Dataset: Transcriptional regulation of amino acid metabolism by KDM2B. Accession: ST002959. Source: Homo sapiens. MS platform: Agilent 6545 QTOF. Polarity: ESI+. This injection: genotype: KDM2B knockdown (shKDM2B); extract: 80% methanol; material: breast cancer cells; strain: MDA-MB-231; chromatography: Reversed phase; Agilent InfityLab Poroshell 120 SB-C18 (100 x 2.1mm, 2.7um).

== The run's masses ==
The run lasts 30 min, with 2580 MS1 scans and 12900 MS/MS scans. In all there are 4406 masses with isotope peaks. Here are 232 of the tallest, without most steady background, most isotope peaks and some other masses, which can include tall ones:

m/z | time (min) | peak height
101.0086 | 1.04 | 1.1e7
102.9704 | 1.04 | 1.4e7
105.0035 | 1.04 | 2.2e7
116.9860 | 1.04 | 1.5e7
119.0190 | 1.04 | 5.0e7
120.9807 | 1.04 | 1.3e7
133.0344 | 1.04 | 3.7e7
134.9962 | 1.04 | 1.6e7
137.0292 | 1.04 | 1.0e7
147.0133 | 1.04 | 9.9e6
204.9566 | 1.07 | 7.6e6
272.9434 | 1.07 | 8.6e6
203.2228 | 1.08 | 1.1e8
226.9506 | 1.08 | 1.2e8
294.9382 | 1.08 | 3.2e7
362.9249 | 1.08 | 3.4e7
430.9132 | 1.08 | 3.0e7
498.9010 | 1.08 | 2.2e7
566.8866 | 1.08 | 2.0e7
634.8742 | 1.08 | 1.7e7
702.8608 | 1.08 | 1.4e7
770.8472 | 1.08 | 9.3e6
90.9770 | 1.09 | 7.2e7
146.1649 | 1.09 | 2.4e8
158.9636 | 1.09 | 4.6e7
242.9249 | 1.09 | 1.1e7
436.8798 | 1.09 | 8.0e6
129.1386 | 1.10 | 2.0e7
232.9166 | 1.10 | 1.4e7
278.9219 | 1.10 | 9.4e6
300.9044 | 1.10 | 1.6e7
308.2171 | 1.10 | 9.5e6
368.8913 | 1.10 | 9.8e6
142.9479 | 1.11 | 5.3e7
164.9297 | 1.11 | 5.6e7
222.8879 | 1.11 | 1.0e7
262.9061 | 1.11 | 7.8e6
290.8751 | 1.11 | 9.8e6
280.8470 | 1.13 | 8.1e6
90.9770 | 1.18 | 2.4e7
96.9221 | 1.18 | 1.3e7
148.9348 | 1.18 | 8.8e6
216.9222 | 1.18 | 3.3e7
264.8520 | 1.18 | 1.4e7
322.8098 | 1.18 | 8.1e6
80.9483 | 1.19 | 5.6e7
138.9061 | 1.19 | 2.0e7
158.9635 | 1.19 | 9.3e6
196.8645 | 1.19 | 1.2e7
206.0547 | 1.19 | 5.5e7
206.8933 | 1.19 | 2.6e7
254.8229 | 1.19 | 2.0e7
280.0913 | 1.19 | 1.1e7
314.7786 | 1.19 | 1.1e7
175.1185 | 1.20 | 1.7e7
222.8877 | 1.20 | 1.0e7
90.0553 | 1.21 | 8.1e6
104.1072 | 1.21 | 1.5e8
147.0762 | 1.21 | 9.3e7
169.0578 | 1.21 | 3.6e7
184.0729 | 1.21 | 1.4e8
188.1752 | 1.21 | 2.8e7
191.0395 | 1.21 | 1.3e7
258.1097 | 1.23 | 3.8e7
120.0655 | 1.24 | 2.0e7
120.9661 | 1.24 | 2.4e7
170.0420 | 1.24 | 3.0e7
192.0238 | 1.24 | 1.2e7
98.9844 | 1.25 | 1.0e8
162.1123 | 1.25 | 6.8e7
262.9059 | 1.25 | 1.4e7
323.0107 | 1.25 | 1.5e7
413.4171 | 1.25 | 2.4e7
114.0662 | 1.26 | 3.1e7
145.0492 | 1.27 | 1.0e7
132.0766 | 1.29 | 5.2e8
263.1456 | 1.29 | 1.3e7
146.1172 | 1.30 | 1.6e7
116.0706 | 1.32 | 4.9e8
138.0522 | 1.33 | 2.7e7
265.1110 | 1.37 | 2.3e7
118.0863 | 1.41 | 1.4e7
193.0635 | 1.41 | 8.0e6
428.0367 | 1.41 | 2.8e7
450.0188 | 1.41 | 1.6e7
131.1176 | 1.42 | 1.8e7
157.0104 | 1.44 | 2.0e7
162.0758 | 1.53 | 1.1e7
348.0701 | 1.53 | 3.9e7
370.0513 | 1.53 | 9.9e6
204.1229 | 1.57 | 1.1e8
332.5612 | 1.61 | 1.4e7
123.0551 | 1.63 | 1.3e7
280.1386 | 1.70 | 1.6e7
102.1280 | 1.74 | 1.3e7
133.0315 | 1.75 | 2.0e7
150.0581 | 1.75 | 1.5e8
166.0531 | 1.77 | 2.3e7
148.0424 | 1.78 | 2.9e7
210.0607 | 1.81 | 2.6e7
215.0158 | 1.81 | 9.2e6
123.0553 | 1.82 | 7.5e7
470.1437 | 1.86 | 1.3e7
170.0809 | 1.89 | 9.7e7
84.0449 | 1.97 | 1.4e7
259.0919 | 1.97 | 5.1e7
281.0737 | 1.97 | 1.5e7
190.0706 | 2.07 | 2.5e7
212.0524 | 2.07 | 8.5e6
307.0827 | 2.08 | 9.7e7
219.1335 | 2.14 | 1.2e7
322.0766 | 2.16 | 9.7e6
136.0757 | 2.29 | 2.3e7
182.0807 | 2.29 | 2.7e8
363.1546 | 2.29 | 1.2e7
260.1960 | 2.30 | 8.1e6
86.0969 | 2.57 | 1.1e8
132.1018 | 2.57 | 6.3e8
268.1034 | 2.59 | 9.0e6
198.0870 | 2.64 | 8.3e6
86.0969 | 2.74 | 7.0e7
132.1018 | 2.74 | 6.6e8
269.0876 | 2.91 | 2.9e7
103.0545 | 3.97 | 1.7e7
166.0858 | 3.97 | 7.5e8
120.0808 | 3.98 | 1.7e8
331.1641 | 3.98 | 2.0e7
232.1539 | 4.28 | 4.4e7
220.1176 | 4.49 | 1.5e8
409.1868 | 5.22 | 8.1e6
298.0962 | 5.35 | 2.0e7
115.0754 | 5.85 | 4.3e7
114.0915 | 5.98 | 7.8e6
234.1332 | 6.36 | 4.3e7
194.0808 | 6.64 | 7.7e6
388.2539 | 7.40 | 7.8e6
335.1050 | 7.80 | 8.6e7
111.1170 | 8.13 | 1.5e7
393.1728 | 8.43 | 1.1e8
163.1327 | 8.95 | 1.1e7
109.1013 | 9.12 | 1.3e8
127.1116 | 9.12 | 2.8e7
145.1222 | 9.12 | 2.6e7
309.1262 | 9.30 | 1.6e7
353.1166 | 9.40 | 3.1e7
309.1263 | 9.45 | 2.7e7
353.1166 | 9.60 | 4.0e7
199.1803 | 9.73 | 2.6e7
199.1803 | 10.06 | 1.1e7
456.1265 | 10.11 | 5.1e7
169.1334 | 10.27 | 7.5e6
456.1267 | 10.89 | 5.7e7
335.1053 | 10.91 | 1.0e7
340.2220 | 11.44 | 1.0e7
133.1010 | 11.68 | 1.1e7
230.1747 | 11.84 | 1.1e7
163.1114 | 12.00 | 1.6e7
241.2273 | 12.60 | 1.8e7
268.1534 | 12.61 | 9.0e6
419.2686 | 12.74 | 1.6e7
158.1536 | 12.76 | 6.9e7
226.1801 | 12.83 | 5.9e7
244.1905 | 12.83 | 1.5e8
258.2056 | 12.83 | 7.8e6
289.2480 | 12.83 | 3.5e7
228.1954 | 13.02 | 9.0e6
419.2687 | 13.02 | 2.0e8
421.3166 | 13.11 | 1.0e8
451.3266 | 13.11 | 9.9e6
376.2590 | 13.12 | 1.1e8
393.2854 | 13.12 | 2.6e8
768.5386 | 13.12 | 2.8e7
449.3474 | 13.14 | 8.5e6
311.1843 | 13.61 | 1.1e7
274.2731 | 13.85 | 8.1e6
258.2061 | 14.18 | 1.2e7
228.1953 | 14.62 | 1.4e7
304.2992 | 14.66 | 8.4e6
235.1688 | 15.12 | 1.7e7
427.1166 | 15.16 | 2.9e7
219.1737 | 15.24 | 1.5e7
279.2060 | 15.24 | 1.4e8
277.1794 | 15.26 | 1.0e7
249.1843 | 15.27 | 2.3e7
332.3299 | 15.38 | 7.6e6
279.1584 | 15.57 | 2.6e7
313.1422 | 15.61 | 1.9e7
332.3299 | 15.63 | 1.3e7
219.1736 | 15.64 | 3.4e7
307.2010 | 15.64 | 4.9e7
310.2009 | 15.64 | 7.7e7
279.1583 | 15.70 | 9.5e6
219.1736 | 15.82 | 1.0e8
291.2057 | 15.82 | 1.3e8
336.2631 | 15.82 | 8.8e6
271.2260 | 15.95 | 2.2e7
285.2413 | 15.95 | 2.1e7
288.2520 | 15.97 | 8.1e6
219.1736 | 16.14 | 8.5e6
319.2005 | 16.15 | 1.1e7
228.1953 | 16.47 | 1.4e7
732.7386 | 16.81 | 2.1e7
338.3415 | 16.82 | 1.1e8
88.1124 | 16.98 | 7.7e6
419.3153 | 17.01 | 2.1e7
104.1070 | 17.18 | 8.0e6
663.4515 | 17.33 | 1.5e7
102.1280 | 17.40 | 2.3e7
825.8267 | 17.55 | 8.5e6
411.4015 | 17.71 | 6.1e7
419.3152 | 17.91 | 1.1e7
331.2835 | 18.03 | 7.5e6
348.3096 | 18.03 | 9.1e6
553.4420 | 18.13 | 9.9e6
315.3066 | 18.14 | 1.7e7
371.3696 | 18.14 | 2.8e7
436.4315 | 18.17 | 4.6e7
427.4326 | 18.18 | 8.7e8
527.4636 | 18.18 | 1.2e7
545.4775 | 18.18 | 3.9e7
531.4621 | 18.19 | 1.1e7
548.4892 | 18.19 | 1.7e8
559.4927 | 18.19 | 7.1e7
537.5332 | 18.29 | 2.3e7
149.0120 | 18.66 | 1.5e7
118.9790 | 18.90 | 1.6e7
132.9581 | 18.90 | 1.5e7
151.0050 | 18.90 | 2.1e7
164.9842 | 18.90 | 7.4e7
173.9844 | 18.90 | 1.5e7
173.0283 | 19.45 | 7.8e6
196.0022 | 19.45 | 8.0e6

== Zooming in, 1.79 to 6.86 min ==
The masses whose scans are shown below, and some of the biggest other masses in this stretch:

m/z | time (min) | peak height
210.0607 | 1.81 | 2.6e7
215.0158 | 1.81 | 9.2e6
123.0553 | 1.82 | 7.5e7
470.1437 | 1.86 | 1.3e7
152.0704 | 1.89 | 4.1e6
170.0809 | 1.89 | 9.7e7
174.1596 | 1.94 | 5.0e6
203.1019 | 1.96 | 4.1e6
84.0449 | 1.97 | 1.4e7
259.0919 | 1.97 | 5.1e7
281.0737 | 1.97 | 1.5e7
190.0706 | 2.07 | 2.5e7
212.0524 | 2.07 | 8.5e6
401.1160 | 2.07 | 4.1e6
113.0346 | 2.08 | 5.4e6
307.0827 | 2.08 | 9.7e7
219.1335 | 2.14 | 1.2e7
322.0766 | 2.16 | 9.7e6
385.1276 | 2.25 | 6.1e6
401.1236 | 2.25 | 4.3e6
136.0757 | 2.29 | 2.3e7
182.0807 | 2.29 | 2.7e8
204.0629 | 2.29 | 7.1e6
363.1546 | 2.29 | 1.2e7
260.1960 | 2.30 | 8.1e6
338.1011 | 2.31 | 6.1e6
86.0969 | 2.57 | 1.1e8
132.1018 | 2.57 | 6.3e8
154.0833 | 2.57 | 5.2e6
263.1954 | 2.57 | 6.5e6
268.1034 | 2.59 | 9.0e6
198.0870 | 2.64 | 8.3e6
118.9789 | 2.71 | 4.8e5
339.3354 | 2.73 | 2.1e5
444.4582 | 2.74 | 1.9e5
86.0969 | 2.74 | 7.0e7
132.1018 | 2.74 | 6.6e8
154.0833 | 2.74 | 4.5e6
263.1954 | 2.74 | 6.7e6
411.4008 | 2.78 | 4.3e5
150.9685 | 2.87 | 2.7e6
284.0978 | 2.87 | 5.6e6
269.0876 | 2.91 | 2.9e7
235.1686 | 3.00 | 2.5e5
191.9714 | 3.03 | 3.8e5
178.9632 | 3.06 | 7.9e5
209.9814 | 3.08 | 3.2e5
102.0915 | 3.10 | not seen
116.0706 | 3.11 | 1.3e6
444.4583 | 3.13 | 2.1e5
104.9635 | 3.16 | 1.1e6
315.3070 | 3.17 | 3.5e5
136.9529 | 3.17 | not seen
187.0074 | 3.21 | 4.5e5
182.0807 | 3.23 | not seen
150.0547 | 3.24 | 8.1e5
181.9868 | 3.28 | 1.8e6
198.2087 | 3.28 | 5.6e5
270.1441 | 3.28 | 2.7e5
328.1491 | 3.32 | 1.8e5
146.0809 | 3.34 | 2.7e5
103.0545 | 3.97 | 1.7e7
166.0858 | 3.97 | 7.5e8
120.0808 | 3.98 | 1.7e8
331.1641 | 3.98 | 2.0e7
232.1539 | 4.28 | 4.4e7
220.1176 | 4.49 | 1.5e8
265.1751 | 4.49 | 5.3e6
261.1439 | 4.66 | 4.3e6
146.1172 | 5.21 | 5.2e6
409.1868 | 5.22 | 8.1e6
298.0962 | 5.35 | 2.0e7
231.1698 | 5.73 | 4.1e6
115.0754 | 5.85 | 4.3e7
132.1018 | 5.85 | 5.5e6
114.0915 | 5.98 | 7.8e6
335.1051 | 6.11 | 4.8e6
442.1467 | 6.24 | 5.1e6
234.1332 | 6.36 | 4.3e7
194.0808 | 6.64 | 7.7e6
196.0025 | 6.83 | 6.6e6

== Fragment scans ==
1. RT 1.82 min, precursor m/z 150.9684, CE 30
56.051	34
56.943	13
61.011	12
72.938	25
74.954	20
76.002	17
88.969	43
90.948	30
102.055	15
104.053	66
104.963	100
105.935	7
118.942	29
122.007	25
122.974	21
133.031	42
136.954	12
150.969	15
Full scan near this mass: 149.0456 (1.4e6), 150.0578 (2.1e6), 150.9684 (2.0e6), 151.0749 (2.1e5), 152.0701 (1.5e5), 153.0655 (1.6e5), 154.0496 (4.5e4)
Reads as iron adduct ion (FeC2H7O4+).

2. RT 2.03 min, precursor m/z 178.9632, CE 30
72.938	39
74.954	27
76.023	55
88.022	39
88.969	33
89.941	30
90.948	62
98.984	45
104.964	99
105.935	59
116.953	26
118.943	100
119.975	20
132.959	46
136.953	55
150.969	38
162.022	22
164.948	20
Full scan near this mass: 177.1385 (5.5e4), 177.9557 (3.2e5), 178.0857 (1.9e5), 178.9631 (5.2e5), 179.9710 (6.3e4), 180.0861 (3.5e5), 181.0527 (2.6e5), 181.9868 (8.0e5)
Likely inorganic or metal-containing ion.

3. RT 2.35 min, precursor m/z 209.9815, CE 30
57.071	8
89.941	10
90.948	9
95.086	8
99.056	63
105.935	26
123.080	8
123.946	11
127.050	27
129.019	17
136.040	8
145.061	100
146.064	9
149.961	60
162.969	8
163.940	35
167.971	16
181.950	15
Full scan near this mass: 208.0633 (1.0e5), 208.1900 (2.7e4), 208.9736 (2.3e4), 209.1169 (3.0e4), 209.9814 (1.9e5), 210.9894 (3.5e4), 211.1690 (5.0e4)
Likely inorganic or metal-containing ion. This scan alone may not settle the call.

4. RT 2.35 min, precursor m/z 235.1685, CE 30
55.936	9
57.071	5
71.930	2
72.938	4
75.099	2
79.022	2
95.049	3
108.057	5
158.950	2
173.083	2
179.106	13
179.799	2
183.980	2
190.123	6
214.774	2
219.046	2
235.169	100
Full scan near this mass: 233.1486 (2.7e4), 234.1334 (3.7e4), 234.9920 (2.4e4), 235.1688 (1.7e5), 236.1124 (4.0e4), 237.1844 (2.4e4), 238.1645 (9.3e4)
Best ion formula, uncertain: C15H23O2+.

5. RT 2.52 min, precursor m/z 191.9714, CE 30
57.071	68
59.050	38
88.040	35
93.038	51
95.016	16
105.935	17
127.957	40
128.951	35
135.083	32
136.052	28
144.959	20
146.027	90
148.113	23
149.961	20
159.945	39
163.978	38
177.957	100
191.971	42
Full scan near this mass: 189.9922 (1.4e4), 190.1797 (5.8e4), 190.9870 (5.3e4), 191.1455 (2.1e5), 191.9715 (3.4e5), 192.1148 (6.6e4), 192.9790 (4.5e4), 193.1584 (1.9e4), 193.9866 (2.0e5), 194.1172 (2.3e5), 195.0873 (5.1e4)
Likely inorganic or metal-containing ion.

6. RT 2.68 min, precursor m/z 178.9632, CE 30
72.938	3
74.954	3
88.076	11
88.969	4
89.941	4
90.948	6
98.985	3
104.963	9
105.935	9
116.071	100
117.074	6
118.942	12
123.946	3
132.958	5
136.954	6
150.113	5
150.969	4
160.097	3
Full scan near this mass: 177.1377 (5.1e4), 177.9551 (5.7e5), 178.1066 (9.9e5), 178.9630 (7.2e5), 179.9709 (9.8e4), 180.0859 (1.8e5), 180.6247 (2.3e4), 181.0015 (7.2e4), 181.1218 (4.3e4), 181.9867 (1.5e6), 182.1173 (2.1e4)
Likely inorganic or metal-containing ion.

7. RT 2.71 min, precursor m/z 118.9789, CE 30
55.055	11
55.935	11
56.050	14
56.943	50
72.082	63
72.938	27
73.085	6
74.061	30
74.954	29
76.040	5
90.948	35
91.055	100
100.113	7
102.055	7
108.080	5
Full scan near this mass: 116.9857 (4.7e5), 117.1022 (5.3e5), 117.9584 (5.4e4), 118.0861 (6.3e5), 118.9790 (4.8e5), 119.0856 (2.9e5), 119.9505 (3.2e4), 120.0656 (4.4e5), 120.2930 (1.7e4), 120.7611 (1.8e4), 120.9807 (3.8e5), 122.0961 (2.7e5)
Likely inorganic or metal-containing ion.

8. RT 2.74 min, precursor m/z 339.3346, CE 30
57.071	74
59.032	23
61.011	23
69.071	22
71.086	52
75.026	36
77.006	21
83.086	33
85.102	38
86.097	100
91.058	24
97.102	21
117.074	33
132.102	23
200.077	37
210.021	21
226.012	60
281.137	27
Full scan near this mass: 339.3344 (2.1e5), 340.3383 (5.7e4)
Fragments with one fitting formula: 97.102 C7H13+, 86.097 C5H12N+, 85.102 C6H13+, 83.086 C6H11+, 71.086 C5H11+, 69.071 C5H9+. No confident formula. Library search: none.

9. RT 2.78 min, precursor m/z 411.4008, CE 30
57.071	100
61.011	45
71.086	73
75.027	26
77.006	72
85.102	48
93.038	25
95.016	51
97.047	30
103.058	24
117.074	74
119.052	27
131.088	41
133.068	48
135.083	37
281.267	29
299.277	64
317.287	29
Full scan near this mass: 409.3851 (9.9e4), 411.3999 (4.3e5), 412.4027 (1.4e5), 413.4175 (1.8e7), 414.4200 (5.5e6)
Fragments with one fitting formula: 85.102 C6H13+. No confident formula. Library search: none.

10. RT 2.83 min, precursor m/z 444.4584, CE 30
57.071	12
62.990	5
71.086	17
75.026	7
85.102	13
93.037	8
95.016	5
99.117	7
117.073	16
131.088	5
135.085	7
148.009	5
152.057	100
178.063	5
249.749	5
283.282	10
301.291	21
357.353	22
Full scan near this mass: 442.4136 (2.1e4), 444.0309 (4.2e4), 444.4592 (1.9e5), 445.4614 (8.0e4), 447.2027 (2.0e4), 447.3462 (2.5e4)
Fragments with one fitting formula: 99.117 C7H15+, 85.102 C6H13+, 71.086 C5H11+. No confident formula. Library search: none.

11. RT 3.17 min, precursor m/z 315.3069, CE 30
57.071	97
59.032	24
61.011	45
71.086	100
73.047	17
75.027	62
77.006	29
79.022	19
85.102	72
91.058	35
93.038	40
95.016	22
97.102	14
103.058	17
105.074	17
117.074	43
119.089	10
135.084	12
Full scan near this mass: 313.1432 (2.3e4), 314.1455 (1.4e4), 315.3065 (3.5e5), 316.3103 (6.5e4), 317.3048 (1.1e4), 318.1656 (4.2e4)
Fragments with one fitting formula: 97.102 C7H13+, 85.102 C6H13+. No confident formula. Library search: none.

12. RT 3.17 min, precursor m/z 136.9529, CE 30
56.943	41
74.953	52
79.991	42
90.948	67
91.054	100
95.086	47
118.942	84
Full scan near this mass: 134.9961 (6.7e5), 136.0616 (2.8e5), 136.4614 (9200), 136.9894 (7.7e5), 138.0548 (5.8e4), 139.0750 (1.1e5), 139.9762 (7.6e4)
Reads as iron adduct ion (FeCH5O4+).

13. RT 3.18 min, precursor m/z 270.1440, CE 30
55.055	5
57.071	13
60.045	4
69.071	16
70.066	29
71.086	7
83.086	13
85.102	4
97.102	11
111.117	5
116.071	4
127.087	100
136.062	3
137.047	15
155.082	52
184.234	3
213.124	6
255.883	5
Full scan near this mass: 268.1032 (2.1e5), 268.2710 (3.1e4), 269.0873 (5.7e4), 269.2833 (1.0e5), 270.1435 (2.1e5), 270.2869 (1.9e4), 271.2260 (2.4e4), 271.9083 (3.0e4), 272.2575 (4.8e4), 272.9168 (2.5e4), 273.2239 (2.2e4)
[M+H]+ of C12H19N3O4; a weak lead is Gly-Pro-Pro, NCC(=O)N1CCCC1C(=O)N1CCCC1C(=O)O or something close to it.
Fragment ions:
- 55.055 C4H7+
- 57.071 C4H9+
- 69.071 C5H9+
- 70.066 C4H8N+
- 71.086 C5H11+
- 83.086 C6H11+
- 97.102 C7H13+
- 111.117 C8H15+
- 116.071 C5H10NO2+
- 127.087 C6H11N2O+
- 137.047 C7H7NO2+•
- 155.082 C7H11N2O2+
- 213.124 C10H17N2O3+ (C2H3NO lost)

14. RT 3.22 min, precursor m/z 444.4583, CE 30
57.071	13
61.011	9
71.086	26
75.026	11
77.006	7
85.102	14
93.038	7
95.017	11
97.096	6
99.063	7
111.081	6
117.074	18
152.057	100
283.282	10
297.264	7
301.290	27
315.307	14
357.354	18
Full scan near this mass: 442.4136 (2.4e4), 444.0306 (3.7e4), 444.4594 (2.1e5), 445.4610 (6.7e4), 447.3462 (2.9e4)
Fragments with one fitting formula: 111.081 C7H11O+, 85.102 C6H13+, 71.086 C5H11+. No confident formula. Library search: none.

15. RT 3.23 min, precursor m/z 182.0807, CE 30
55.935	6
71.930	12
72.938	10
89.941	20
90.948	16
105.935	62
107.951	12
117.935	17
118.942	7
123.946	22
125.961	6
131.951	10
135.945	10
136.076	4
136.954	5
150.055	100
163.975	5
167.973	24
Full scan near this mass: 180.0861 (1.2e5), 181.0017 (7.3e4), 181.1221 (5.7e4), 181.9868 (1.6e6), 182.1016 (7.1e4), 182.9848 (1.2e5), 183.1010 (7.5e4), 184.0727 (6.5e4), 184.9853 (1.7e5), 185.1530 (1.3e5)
Likely formula C9H11NO3 ([M+H]+, ion C9H12NO3+). Much of the strong signal is not assigned to this ion.

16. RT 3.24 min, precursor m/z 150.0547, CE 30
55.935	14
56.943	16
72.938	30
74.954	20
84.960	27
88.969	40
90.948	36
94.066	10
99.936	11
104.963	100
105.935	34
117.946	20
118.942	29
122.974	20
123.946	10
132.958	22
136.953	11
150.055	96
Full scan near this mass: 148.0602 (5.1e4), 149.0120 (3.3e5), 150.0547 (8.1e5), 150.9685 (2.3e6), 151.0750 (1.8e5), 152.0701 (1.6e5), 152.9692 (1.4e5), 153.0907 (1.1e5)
The ion is C8H8NO2+. May be an in-source fragment. Much of the strong signal is not assigned to this ion.

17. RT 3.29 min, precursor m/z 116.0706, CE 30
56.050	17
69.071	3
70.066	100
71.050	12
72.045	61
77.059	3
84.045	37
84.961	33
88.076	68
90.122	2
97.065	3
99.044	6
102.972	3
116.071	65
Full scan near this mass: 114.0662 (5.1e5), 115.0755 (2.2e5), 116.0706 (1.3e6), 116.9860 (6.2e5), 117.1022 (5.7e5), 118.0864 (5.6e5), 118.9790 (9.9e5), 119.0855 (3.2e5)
Likely formula C5H9NO2 ([M+H]+, ion C5H10NO2+).
Fragment ions:
- 56.050 C3H6N+ (C2H4O2 lost)
- 70.066 C4H8N+ (CH2O2 lost)
- 71.050 C4H7O+ (CH3NO lost)
- 72.045 C3H6NO+ (C2H4O lost)
- 84.045 C4H6NO+ (CH4O lost)
- 88.076 C4H10NO+ (CO lost)
- 99.044 C5H7O2+ (NH3 lost)
- 116.071 precursor

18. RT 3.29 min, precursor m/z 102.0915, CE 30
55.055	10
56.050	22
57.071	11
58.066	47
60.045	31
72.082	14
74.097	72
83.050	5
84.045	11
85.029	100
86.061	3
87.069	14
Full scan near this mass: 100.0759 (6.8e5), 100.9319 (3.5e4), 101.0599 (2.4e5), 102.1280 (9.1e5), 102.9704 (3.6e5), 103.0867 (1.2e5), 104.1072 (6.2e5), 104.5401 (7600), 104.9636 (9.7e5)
The ion is C5H12NO+.
Fragment ions:
- 55.055 C4H7+ (CH5NO lost)
- 56.050 C3H6N+ (C2H6O lost)
- 57.071 C4H9+ (CH3NO lost)
- 58.066 C3H8N+ (C2H4O lost)
- 60.045 C2H6NO+ (C3H6 lost)
- 72.082 C4H10N+ (CH2O lost)
- 74.097 C4H12N+ (CO lost)

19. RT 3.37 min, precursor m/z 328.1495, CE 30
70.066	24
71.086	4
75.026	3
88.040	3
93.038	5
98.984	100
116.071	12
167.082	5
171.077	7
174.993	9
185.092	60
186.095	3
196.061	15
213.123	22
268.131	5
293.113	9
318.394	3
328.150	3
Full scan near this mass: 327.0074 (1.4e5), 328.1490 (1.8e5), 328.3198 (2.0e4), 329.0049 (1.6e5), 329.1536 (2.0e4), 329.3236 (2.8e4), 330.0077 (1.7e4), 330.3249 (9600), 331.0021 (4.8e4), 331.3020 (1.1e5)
The ion is C14H22N3O6+. Class: Polypeptides.
Fragment ions:
- 70.066 C4H8N+
- 71.086 C5H11+
- 116.071 C5H10NO2+
- 167.082 C8H11N2O2+
- 171.077 C7H11N2O3+
- 185.092 C8H13N2O3+
- 196.061 C9H10NO4+
- 213.123 C10H17N2O3+
- 328.150 precursor

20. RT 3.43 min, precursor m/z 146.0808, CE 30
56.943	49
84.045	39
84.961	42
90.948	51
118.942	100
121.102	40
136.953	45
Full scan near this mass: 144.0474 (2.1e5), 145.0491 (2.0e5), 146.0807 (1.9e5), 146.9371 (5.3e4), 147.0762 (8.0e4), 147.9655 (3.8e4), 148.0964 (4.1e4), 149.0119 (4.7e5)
Best ion formula, uncertain: C6H12NO3+. This scan alone may not settle the call. Much of the strong signal is not assigned to this ion.

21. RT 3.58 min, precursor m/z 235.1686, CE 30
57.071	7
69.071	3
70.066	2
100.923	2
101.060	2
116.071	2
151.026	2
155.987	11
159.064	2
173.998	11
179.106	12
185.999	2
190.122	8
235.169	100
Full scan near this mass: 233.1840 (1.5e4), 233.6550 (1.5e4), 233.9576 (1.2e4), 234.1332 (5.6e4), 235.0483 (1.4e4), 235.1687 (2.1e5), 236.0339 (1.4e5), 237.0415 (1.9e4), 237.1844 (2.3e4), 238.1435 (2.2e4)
Mass differences fit C4H8 to 179.106. Fragments with one fitting formula: 101.060 C5H9O2+, 70.066 C4H8N+, 69.071 C5H9+, 57.071 C4H9+. No confident formula. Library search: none.

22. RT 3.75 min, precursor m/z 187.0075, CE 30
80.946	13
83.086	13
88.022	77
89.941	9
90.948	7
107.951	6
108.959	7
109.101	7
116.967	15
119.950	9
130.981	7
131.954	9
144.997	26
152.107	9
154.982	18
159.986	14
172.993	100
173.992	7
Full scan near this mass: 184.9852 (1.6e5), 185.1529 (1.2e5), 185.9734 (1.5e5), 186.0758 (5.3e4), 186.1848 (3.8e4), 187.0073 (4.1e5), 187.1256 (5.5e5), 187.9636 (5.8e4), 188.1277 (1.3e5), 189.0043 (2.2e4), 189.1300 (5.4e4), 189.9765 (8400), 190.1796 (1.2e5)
No confident formula. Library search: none. The spectrum may be mixed.

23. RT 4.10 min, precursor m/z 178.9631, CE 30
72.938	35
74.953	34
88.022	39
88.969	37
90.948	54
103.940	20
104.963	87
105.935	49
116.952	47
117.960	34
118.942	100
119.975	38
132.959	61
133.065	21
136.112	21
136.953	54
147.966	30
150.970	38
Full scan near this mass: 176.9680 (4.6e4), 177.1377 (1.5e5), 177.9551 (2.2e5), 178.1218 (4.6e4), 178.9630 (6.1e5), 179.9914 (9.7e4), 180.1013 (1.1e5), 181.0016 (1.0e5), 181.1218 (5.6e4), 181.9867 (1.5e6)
Likely inorganic or metal-containing ion.

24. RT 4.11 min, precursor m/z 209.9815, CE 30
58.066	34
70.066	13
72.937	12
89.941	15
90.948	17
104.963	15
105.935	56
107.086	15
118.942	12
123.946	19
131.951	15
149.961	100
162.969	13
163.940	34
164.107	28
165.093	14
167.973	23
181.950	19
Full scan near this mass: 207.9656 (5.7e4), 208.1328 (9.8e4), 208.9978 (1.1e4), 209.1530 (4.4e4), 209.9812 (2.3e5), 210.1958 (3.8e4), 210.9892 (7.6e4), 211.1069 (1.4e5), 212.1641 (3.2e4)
Likely inorganic or metal-containing ion.

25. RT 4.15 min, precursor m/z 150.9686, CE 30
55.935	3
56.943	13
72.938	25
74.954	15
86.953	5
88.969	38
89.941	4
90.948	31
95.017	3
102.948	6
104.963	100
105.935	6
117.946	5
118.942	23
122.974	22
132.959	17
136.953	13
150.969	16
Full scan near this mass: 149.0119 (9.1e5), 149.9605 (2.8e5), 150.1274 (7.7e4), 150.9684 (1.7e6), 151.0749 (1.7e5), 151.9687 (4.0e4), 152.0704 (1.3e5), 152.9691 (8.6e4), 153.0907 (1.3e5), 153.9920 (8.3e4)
Likely inorganic or metal-containing ion.

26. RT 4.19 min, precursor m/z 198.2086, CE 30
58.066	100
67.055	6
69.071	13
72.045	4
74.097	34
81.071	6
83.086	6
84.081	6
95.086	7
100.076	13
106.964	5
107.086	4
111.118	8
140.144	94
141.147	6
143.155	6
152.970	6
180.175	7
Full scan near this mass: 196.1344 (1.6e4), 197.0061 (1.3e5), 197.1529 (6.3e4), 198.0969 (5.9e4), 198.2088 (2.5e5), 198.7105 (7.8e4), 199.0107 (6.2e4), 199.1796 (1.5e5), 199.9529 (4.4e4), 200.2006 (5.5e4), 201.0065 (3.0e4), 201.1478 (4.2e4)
Fragments with one fitting formula: 143.155 C8H19N2+, 140.144 C9H18N+. No confident formula. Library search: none.

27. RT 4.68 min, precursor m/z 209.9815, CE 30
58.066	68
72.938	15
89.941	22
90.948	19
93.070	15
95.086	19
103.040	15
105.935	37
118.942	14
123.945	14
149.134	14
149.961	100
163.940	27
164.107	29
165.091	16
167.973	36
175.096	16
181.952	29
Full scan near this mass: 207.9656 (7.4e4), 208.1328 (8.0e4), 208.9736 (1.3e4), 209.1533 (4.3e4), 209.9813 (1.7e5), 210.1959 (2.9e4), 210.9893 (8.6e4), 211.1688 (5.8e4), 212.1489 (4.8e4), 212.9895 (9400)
Likely inorganic or metal-containing ion.

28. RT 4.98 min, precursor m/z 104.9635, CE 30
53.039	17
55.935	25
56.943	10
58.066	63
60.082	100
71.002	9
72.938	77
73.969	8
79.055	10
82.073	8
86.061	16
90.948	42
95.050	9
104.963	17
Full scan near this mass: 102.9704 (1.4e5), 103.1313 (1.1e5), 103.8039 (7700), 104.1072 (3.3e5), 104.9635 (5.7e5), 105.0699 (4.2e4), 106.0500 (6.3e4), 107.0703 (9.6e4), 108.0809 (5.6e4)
Reads as iron adduct ion (FeCH5O2+).

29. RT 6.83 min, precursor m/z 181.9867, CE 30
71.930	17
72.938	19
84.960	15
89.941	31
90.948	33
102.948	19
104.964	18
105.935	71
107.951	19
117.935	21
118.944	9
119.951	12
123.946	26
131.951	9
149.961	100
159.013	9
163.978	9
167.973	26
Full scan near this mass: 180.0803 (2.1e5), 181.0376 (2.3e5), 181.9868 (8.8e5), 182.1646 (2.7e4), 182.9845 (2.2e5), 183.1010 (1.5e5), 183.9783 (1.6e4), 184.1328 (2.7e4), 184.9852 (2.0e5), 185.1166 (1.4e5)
Likely inorganic or metal-containing ion.

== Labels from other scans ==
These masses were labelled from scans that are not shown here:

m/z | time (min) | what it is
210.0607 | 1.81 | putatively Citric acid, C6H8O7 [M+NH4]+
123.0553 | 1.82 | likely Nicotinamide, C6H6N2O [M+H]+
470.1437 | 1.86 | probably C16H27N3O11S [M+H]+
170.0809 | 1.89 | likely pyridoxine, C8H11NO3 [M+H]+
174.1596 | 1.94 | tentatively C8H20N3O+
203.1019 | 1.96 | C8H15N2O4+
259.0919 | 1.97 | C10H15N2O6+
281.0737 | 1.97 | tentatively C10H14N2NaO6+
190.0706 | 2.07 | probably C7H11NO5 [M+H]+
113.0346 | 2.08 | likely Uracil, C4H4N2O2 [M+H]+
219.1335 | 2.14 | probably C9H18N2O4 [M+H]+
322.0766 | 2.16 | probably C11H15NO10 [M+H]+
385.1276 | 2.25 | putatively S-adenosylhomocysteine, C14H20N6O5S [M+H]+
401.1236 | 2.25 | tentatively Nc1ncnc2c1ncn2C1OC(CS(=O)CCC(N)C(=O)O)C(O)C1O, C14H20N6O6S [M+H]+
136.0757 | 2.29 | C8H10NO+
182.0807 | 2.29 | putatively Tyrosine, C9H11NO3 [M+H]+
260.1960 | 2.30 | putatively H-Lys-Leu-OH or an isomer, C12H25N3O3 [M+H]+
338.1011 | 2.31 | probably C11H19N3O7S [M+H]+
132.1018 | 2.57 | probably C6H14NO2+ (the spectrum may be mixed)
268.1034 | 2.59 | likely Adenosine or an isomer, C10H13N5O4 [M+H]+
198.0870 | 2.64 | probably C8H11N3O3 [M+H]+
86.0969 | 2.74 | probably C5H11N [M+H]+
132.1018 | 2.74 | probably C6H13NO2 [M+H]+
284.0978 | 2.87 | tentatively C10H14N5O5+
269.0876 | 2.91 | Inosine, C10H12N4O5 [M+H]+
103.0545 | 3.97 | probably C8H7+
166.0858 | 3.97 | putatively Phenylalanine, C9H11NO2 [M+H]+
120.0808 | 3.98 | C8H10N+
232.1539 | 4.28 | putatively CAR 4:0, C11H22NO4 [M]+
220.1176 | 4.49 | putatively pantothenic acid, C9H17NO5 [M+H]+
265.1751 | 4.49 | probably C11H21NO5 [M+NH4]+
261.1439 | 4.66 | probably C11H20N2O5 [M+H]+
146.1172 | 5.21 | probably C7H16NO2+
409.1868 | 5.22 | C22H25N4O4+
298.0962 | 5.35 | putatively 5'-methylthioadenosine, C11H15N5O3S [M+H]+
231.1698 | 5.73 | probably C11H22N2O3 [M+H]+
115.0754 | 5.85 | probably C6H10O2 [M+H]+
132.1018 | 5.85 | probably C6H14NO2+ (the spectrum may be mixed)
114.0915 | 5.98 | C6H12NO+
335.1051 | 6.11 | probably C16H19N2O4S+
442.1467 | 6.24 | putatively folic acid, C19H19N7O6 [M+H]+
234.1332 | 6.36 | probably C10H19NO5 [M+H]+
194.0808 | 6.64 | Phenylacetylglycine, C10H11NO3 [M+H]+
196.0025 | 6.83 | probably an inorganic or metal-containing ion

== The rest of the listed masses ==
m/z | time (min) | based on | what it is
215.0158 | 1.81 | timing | probably [M+Na]+ of the molecule that gives 210.0607 (putatively Citric acid)
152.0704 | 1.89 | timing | probably [M+H-H2O]+ of the molecule that gives 170.0809 (likely pyridoxine)
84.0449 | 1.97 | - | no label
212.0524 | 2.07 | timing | probably [M+Na]+ of the molecule that gives 190.0706 (C7H11NO5)
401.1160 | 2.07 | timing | probably [2M+Na]+ of the molecule that gives 190.0706 (C7H11NO5)
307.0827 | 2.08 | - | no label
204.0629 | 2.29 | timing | probably [M+Na]+ of the molecule that gives 182.0807 (putatively Tyrosine)
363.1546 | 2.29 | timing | probably [2M+H]+ of the molecule that gives 182.0807 (putatively Tyrosine)
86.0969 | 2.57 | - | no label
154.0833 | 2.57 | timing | probably [M+Na]+ of the molecule that gives 132.1018 (C6H13NO2)
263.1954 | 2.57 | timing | probably [2M+H]+ of the molecule that gives 132.1018 (C6H13NO2)
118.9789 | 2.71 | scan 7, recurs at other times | probably an inorganic or metal-containing ion (perhaps background, or a peak's tail)
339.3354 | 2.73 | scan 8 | no label
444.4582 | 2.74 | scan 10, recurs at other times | no label (perhaps background, or a peak's tail)
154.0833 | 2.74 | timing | probably [M+Na]+ of the molecule that gives 132.1018 (C6H13NO2)
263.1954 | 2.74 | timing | probably [2M+H]+ of the molecule that gives 132.1018 (C6H13NO2)
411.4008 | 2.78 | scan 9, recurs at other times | no label (perhaps background, or a peak's tail)
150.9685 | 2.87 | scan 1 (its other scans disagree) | probably an iron adduct ion
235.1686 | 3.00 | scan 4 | tentatively C15H23O2+
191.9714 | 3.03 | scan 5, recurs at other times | probably an inorganic or metal-containing ion (perhaps background, or a peak's tail)
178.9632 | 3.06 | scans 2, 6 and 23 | probably an inorganic or metal-containing ion
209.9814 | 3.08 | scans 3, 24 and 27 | probably an inorganic or metal-containing ion
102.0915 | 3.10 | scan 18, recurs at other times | C5H12NO+ (not in the survey scan, so doubtful) (perhaps background, or a peak's tail)
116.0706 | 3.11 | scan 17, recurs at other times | probably C5H9NO2 [M+H]+ (perhaps background, or a peak's tail)
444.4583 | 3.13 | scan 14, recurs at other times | no label (perhaps background, or a peak's tail)
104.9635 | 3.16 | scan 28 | probably an iron adduct ion
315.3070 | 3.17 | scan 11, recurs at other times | no label (perhaps background, or a peak's tail)
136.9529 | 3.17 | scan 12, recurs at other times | probably an iron adduct ion (not in the survey scan, so doubtful) (perhaps background, or a peak's tail)
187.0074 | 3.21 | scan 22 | no label
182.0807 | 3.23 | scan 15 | probably C9H11NO3 [M+H]+ (the spectrum may be mixed) (not in the survey scan, so doubtful)
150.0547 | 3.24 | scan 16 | probably C8H8NO2+ (the spectrum may be mixed)
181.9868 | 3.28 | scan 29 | probably an inorganic or metal-containing ion
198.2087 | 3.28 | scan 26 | no label
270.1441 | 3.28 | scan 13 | tentatively Gly-Pro-Pro or an isomer, C12H19N3O4 [M+H]+
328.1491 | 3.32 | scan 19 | C14H22N3O6+
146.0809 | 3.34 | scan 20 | tentatively C6H12NO3+ (the spectrum may be mixed)
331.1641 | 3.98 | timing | probably [2M+H]+ of the molecule that gives 166.0858 (putatively Phenylalanine)

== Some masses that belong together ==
- At 1.81 min, 2 masses probably come from one molecule, putatively Citric acid (C6H8O7): 210.0607 [M+NH4]+ and 215.0158 [M+Na]+.
- At 1.89 min, 2 masses probably come from one molecule, likely pyridoxine (C8H11NO3): 170.0809 [M+H]+ and 152.0704 [M+H-H2O]+.
- At 2.07 min, 3 masses probably come from one molecule, C7H11NO5: 190.0706 [M+H]+, 212.0524 [M+Na]+ and 401.1160 [2M+Na]+.
- At 2.29 min, 3 masses probably come from one molecule, putatively Tyrosine (C9H11NO3): 182.0807 [M+H]+, 204.0629 [M+Na]+ and 363.1546 [2M+H]+.
- At 2.57 min, 3 masses probably come from one molecule, C6H13NO2: 132.1018 [M+H]+, 154.0833 [M+Na]+ and 263.1954 [2M+H]+.
- At 2.74 min, 3 masses probably come from one molecule, C6H13NO2: 132.1018 [M+H]+, 154.0833 [M+Na]+ and 263.1954 [2M+H]+.
- At 3.97 min, 2 masses probably come from one molecule, putatively Phenylalanine (C9H11NO2): 166.0858 [M+H]+ and 331.1641 [2M+H]+.